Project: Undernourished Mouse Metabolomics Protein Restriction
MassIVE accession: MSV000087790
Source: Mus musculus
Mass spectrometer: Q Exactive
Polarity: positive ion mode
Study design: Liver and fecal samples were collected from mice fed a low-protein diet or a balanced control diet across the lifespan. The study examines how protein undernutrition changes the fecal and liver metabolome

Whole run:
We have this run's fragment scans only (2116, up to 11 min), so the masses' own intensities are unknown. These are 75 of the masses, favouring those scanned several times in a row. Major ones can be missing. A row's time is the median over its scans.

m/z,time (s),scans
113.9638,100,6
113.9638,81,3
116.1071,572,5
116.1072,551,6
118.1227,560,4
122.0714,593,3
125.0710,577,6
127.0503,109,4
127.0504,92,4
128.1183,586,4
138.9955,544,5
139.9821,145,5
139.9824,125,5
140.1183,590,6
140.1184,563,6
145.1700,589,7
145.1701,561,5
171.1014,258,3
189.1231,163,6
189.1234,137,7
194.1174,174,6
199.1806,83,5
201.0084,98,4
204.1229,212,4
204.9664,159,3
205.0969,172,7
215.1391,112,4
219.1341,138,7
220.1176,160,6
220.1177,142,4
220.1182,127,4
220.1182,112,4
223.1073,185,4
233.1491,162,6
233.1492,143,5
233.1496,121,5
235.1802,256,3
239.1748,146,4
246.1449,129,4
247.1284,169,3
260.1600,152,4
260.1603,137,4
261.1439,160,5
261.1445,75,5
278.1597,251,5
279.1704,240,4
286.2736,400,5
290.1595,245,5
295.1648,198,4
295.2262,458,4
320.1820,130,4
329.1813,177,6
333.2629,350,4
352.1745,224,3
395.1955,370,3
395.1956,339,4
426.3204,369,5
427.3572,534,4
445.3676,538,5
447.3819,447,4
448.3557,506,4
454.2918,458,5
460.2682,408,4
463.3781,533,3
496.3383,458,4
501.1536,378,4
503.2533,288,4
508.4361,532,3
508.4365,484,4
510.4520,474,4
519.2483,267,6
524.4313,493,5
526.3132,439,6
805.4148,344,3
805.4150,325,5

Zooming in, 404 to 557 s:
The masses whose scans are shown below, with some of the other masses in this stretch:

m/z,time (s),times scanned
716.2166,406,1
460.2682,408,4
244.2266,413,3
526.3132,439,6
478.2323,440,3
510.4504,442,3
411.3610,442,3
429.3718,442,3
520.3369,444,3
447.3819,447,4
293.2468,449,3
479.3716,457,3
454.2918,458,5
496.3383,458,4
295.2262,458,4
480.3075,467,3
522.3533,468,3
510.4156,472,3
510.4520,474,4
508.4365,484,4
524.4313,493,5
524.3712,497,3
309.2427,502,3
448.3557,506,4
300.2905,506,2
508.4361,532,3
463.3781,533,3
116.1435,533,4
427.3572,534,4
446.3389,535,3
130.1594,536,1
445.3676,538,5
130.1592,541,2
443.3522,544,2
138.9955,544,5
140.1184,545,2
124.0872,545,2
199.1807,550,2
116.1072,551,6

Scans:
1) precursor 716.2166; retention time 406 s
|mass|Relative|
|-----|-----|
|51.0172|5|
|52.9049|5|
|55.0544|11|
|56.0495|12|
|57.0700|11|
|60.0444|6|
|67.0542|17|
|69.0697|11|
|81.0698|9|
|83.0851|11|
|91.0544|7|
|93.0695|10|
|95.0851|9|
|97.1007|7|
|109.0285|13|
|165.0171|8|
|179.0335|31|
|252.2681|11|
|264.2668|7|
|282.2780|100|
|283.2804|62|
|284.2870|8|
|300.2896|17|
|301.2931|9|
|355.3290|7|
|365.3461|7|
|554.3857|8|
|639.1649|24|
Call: Ion formula C34H38NO16+; adduct and structure open. This scan alone may not settle the call.

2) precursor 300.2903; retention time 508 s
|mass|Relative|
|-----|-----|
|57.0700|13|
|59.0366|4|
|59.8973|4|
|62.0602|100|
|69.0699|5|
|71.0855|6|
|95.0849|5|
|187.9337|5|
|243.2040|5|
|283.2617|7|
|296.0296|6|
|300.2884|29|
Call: [M+H]+ of NAE 16:0, C18H37NO2 (rule-based lipid annotation). The spectrum gives chain length, not branching or attachment site.
Assigned peaks:
  300.2884: C18H38NO2+ (precursor)
  283.2617: C18H35O2+ (NH3 lost)
  95.0849: C7H11+
  71.0855: C5H11+
  69.0699: C5H9+
  62.0602: C2H8NO+
  57.0700: C4H9+

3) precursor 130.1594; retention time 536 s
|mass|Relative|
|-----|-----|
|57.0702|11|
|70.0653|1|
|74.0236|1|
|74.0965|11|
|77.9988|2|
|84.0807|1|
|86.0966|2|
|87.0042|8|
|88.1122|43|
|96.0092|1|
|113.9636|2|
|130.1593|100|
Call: Ion formula C8H20N+; adduct and structure open. Class: Organonitrogen compounds. May be an in-source fragment.
Assigned peaks:
  130.1593: C8H20N+ (precursor)
  88.1122: C5H14N+ (C3H6 lost)
  86.0966: C5H12N+ (C3H8 lost)
  74.0965: C4H12N+ (C4H8 lost)
  57.0702: C4H9+ (C4H11N lost)

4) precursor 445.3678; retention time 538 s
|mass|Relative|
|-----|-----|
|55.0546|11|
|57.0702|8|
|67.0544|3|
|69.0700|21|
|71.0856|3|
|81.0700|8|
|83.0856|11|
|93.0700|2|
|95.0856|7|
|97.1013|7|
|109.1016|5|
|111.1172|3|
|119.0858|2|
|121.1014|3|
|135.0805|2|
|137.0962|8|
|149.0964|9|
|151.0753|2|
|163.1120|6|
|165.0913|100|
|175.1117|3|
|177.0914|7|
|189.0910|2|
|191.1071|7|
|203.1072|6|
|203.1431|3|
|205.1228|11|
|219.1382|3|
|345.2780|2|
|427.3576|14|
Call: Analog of alpha-TOCHOPHERYL ACETATE (CC(=O)Oc1c(C)c(C)c2c(c1C)CCC(C)(CCCC(C)CCCC(C)CCCC(C)C)O2); mass difference -28.0313, -C2H4. 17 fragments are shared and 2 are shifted. Ion C29H49O3+, neutral C29H48O3. Treat the relationship as a lead only.
Assigned peaks:
  165.0913: C10H13O2+
  149.0964: C10H13O+
  137.0962: C9H13O+
  135.0805: C9H11O+
  121.1014: C9H13+
  119.0858: C9H11+
  109.1016: C8H13+
  97.1013: C7H13+
  95.0856: C7H11+
  93.0700: C7H9+
  83.0856: C6H11+
  81.0700: C6H9+
  71.0856: C5H11+
  69.0700: C5H9+
  67.0544: C5H7+
  57.0702: C4H9+
  55.0546: C4H7+

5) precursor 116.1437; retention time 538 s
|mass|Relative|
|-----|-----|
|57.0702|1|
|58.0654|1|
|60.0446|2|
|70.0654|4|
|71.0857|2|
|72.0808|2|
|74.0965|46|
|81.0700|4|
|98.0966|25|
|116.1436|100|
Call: C7H18N+; most likely C7H17N as [M+H]+. No structure assigned. Class: Organonitrogen compounds.
Assigned peaks:
  116.1436: C7H18N+ (precursor)
  74.0965: C4H12N+ (C3H6 lost)
  72.0808: C4H10N+ (C3H8 lost)
Chance of each structure for C7H17N [M+H]+:
  N,N-diethylpropan-2-amine, CCN(CC)C(C)C, p=10%
  CCCN(CC)CC, p=6%
  something else, p=84%

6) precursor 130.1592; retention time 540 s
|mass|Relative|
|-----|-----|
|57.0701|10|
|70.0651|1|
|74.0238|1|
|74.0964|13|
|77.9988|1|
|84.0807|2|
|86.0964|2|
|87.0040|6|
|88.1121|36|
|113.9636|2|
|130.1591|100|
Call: Ion formula C8H20N+; adduct and structure open. Class: Organonitrogen compounds.
Assigned peaks:
  130.1591: C8H20N+ (precursor)
  88.1121: C5H14N+ (C3H6 lost)
  86.0964: C5H12N+ (C3H8 lost)
  74.0964: C4H12N+ (C4H8 lost)
  57.0701: C4H9+ (C4H11N lost)

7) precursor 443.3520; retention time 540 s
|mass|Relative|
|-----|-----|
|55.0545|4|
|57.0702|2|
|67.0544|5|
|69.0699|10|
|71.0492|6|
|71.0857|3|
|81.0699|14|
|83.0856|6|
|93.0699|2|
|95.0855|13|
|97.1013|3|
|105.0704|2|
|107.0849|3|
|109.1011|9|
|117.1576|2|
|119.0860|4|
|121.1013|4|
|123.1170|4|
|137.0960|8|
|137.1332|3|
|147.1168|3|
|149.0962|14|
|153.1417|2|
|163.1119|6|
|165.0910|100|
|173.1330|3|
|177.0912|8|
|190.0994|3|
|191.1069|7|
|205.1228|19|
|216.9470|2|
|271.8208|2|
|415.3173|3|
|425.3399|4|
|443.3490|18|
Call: Ion formula C29H47O3+; adduct and structure open. Class: Prenol lipids.
Assigned peaks:
  443.3490: C29H47O3+ (precursor)
  205.1228: C13H17O2+
  191.1069: C12H15O2+
  177.0912: C11H13O2+
  165.0910: C10H13O2+
  163.1119: C11H15O+
  149.0962: C10H13O+
  137.0960: C9H13O+
  123.1170: C9H15+
  109.1011: C8H13+
  95.0855: C7H11+
  83.0856: C6H11+
  81.0699: C6H9+
  71.0492: C4H7O+
  69.0699: C5H9+
  67.0544: C5H7+

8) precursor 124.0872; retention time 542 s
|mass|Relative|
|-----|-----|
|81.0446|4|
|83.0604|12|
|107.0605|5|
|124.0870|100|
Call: Ion formula C6H10N3+; adduct and structure open.
Assigned peaks:
  124.0870: C6H10N3+ (precursor)
  107.0605: C6H7N2+ (NH3 lost)
  83.0604: C4H7N2+ (C2H3N lost)
  81.0446: C4H5N2+ (C2H5N lost)

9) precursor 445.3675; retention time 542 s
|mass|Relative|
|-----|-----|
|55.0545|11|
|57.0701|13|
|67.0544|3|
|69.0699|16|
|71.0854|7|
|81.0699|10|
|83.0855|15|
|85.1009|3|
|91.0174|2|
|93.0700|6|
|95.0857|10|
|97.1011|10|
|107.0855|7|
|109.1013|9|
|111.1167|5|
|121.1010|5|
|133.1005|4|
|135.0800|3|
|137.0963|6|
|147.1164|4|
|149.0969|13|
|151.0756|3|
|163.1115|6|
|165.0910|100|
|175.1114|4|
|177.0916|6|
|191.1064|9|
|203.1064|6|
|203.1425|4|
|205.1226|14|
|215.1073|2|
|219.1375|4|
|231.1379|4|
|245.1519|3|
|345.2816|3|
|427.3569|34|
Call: Ion formula C29H49O3+; adduct and structure open. Class: Prenol lipids.
Assigned peaks:
  427.3569: C29H47O2+ (H2O lost)
  231.1379: C15H19O2+
  219.1375: C14H19O2+
  205.1226: C13H17O2+
  203.1425: C14H19O+
  203.1064: C13H15O2+
  191.1064: C12H15O2+
  177.0916: C11H13O2+
  175.1114: C12H15O+
  165.0910: C10H13O2+
  163.1115: C11H15O+
  149.0969: C10H13O+
  137.0963: C9H13O+
  121.1010: C9H13+
  111.1167: C8H15+
  109.1013: C8H13+
  107.0855: C8H11+
  97.1011: C7H13+
  95.0857: C7H11+
  93.0700: C7H9+
  83.0855: C6H11+
  81.0699: C6H9+
  71.0854: C5H11+
  69.0699: C5H9+
  57.0701: C4H9+
  55.0545: C4H7+

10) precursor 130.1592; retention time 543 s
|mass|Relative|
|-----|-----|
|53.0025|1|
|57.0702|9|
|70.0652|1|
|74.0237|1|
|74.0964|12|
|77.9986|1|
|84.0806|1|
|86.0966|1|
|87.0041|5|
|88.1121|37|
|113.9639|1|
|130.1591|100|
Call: Ion formula C8H20N+; adduct and structure open. Class: Organonitrogen compounds.
Assigned peaks:
  130.1591: C8H20N+ (precursor)
  88.1121: C5H14N+ (C3H6 lost)
  74.0964: C4H12N+ (C4H8 lost)
  57.0702: C4H9+ (C4H11N lost)

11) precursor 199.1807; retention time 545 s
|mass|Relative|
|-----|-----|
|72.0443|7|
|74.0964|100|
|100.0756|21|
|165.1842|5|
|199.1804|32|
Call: C11H23N2O+; most likely C11H22N2O as [M+H]+. No structure assigned. Class: Organic carbonic acids and derivatives.
Assigned peaks:
  199.1804: C11H23N2O+ (precursor)
  100.0756: C5H10NO+ (C6H13N lost)
  74.0964: C4H12N+
  72.0443: C3H6NO+
Chance of each structure for C11H22N2O [M+H]+:
  3-cyclohexyl-1,1-diethylurea, CCN(CC)C(=O)NC1CCCCC1, p=20%
  something else, p=80%

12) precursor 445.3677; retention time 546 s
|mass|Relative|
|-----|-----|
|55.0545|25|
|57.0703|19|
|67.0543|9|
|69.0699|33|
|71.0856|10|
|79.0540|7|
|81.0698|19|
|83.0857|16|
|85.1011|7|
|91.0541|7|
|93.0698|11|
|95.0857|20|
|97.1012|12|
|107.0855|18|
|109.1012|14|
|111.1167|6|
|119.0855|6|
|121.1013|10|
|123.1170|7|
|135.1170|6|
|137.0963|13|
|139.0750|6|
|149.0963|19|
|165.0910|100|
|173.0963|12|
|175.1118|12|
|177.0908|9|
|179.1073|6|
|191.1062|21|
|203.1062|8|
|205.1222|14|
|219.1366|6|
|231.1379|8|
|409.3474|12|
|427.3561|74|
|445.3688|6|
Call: Ion formula C29H49O3+; adduct and structure open. Class: Prenol lipids.
Assigned peaks:
  445.3688: C29H49O3+ (precursor)
  427.3561: C29H47O2+ (H2O lost)
  409.3474: C29H45O+ (2 H2O lost)
  231.1379: C15H19O2+
  219.1366: C14H19O2+
  205.1222: C13H17O2+
  203.1062: C13H15O2+
  191.1062: C12H15O2+
  179.1073: C11H15O2+
  177.0908: C11H13O2+
  175.1118: C12H15O+
  173.0963: C12H13O+
  165.0910: C10H13O2+
  149.0963: C10H13O+
  139.0750: C8H11O2+
  137.0963: C9H13O+
  135.1170: C10H15+
  123.1170: C9H15+
  121.1013: C9H13+
  119.0855: C9H11+
  111.1167: C8H15+
  109.1012: C8H13+
  107.0855: C8H11+
  97.1012: C7H13+
  95.0857: C7H11+
  93.0698: C7H9+
  91.0541: C7H7+
  85.1011: C6H13+
  83.0857: C6H11+
  81.0698: C6H9+
  79.0540: C6H7+
  71.0856: C5H11+
  69.0699: C5H9+
  67.0543: C5H7+
  57.0703: C4H9+
  55.0545: C4H7+

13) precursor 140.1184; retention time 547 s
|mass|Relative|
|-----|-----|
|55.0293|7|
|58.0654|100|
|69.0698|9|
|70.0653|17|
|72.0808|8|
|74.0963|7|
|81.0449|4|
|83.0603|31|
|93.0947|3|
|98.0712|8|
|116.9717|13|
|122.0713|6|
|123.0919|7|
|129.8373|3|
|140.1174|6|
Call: C7H14N3+; most likely C7H13N3 as [M+H]+. No structure assigned.
Assigned peaks:
  140.1174: C7H14N3+ (precursor)
  123.0919: C7H11N2+ (NH3 lost)
  98.0712: C4H8N3+ (C3H6 lost)
  83.0603: C4H7N2+ (C3H7N lost)
  74.0963: C4H12N+ (C3H2N2 lost)
  72.0808: C4H10N+ (C3H4N2 lost)
  70.0653: C4H8N+ (C3H6N2 lost)
  69.0698: C5H9+ (C2H5N3 lost)
  58.0654: C3H8N+ (C4H6N2 lost)
  55.0293: C2H3N2+ (C5H11N lost)
Chance of each structure for C7H13N3 [M+H]+:
  Triazabicyclodecene, C1CN=C2NCCCN2C1, p=23%
  something else, p=77%

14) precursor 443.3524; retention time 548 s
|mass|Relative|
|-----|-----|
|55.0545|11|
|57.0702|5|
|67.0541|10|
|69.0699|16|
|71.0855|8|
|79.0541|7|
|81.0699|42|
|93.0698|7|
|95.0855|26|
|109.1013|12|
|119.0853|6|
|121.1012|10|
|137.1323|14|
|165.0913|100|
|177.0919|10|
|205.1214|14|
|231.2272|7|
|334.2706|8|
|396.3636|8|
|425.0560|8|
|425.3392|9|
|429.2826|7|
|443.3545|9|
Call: Ion formula C29H47O3+; adduct and structure open. Class: Prenol lipids.
Assigned peaks:
  443.3545: C29H47O3+ (precursor)
  425.3392: C29H45O2+ (H2O lost)
  205.1214: C13H17O2+
  177.0919: C11H13O2+
  165.0913: C10H13O2+
  137.1323: C10H17+
  121.1012: C9H13+
  119.0853: C9H11+
  109.1013: C8H13+
  95.0855: C7H11+
  93.0698: C7H9+
  81.0699: C6H9+
  79.0541: C6H7+
  71.0855: C5H11+
  69.0699: C5H9+
  67.0541: C5H7+
  57.0702: C4H9+
  55.0545: C4H7+

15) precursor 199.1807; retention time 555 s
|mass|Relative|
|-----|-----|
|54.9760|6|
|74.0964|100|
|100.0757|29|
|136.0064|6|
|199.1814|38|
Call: C11H23N2O+; most likely C11H22N2O as [M+H]+. No structure assigned. Class: Organic carbonic acids and derivatives.
Assigned peaks:
  199.1814: C11H23N2O+ (precursor)
  100.0757: C5H10NO+ (C6H13N lost)
  74.0964: C4H12N+
Chance of each structure for C11H22N2O [M+H]+:
  3-cyclohexyl-1,1-diethylurea, CCN(CC)C(=O)NC1CCCCC1, p=47%
  something else, p=53%

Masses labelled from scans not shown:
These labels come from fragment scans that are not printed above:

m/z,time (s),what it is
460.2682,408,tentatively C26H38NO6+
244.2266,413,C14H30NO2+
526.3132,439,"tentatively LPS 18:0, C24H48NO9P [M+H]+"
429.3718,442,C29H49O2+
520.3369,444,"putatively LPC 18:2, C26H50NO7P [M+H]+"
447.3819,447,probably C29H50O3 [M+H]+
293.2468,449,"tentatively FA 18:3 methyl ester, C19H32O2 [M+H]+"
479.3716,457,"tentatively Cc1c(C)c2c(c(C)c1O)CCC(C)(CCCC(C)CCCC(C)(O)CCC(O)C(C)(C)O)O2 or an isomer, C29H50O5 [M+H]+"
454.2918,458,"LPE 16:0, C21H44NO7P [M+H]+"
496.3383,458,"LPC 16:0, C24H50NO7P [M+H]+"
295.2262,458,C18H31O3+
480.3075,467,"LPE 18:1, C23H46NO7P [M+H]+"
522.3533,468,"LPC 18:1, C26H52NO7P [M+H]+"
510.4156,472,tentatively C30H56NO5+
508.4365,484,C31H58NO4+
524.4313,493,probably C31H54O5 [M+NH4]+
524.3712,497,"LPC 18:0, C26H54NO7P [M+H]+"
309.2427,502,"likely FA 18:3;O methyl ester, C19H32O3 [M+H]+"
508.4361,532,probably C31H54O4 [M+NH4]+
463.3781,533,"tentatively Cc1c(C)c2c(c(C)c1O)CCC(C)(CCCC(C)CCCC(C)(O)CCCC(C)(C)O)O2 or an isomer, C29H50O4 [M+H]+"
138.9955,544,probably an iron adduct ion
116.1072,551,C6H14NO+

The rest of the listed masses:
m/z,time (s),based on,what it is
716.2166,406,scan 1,probably C34H38NO16+
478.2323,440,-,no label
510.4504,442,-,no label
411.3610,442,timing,probably [M+H-2H2O]+ of the molecule that gives 447.3819 (C29H50O3)
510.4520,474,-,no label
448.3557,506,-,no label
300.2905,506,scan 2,"NAE 16:0, C18H37NO2 [M+H]+"
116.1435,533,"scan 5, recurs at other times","probably C7H17N [M+H]+ (perhaps background, or a peak's tail)"
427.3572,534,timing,probably [M+H-2H2O]+ of the molecule that gives 463.3781 (C29H50O4)
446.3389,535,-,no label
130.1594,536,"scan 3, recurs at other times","C8H20N+ (perhaps background, or a peak's tail)"
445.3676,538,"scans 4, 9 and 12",C29H49O3+
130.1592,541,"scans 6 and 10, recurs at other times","C8H20N+ (perhaps background, or a peak's tail)"
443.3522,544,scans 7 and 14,C29H47O3+
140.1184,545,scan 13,probably C7H13N3 [M+H]+
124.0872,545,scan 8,C6H10N3+
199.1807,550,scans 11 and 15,probably C11H22N2O [M+H]+

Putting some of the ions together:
- At 447 s, 2 masses probably come from one molecule, C29H50O3: 447.3819 [M+H]+ and 411.3610 [M+H-2H2O]+.
- At 533 s, 2 masses probably come from one molecule, tentatively Cc1c(C)c2c(c(C)c1O)CCC(C)(CCCC(C)CCCC(C)(O)CCCC(C)(C)O)O2 or an isomer (C29H50O4): 463.3781 [M+H]+ and 427.3572 [M+H-2H2O]+.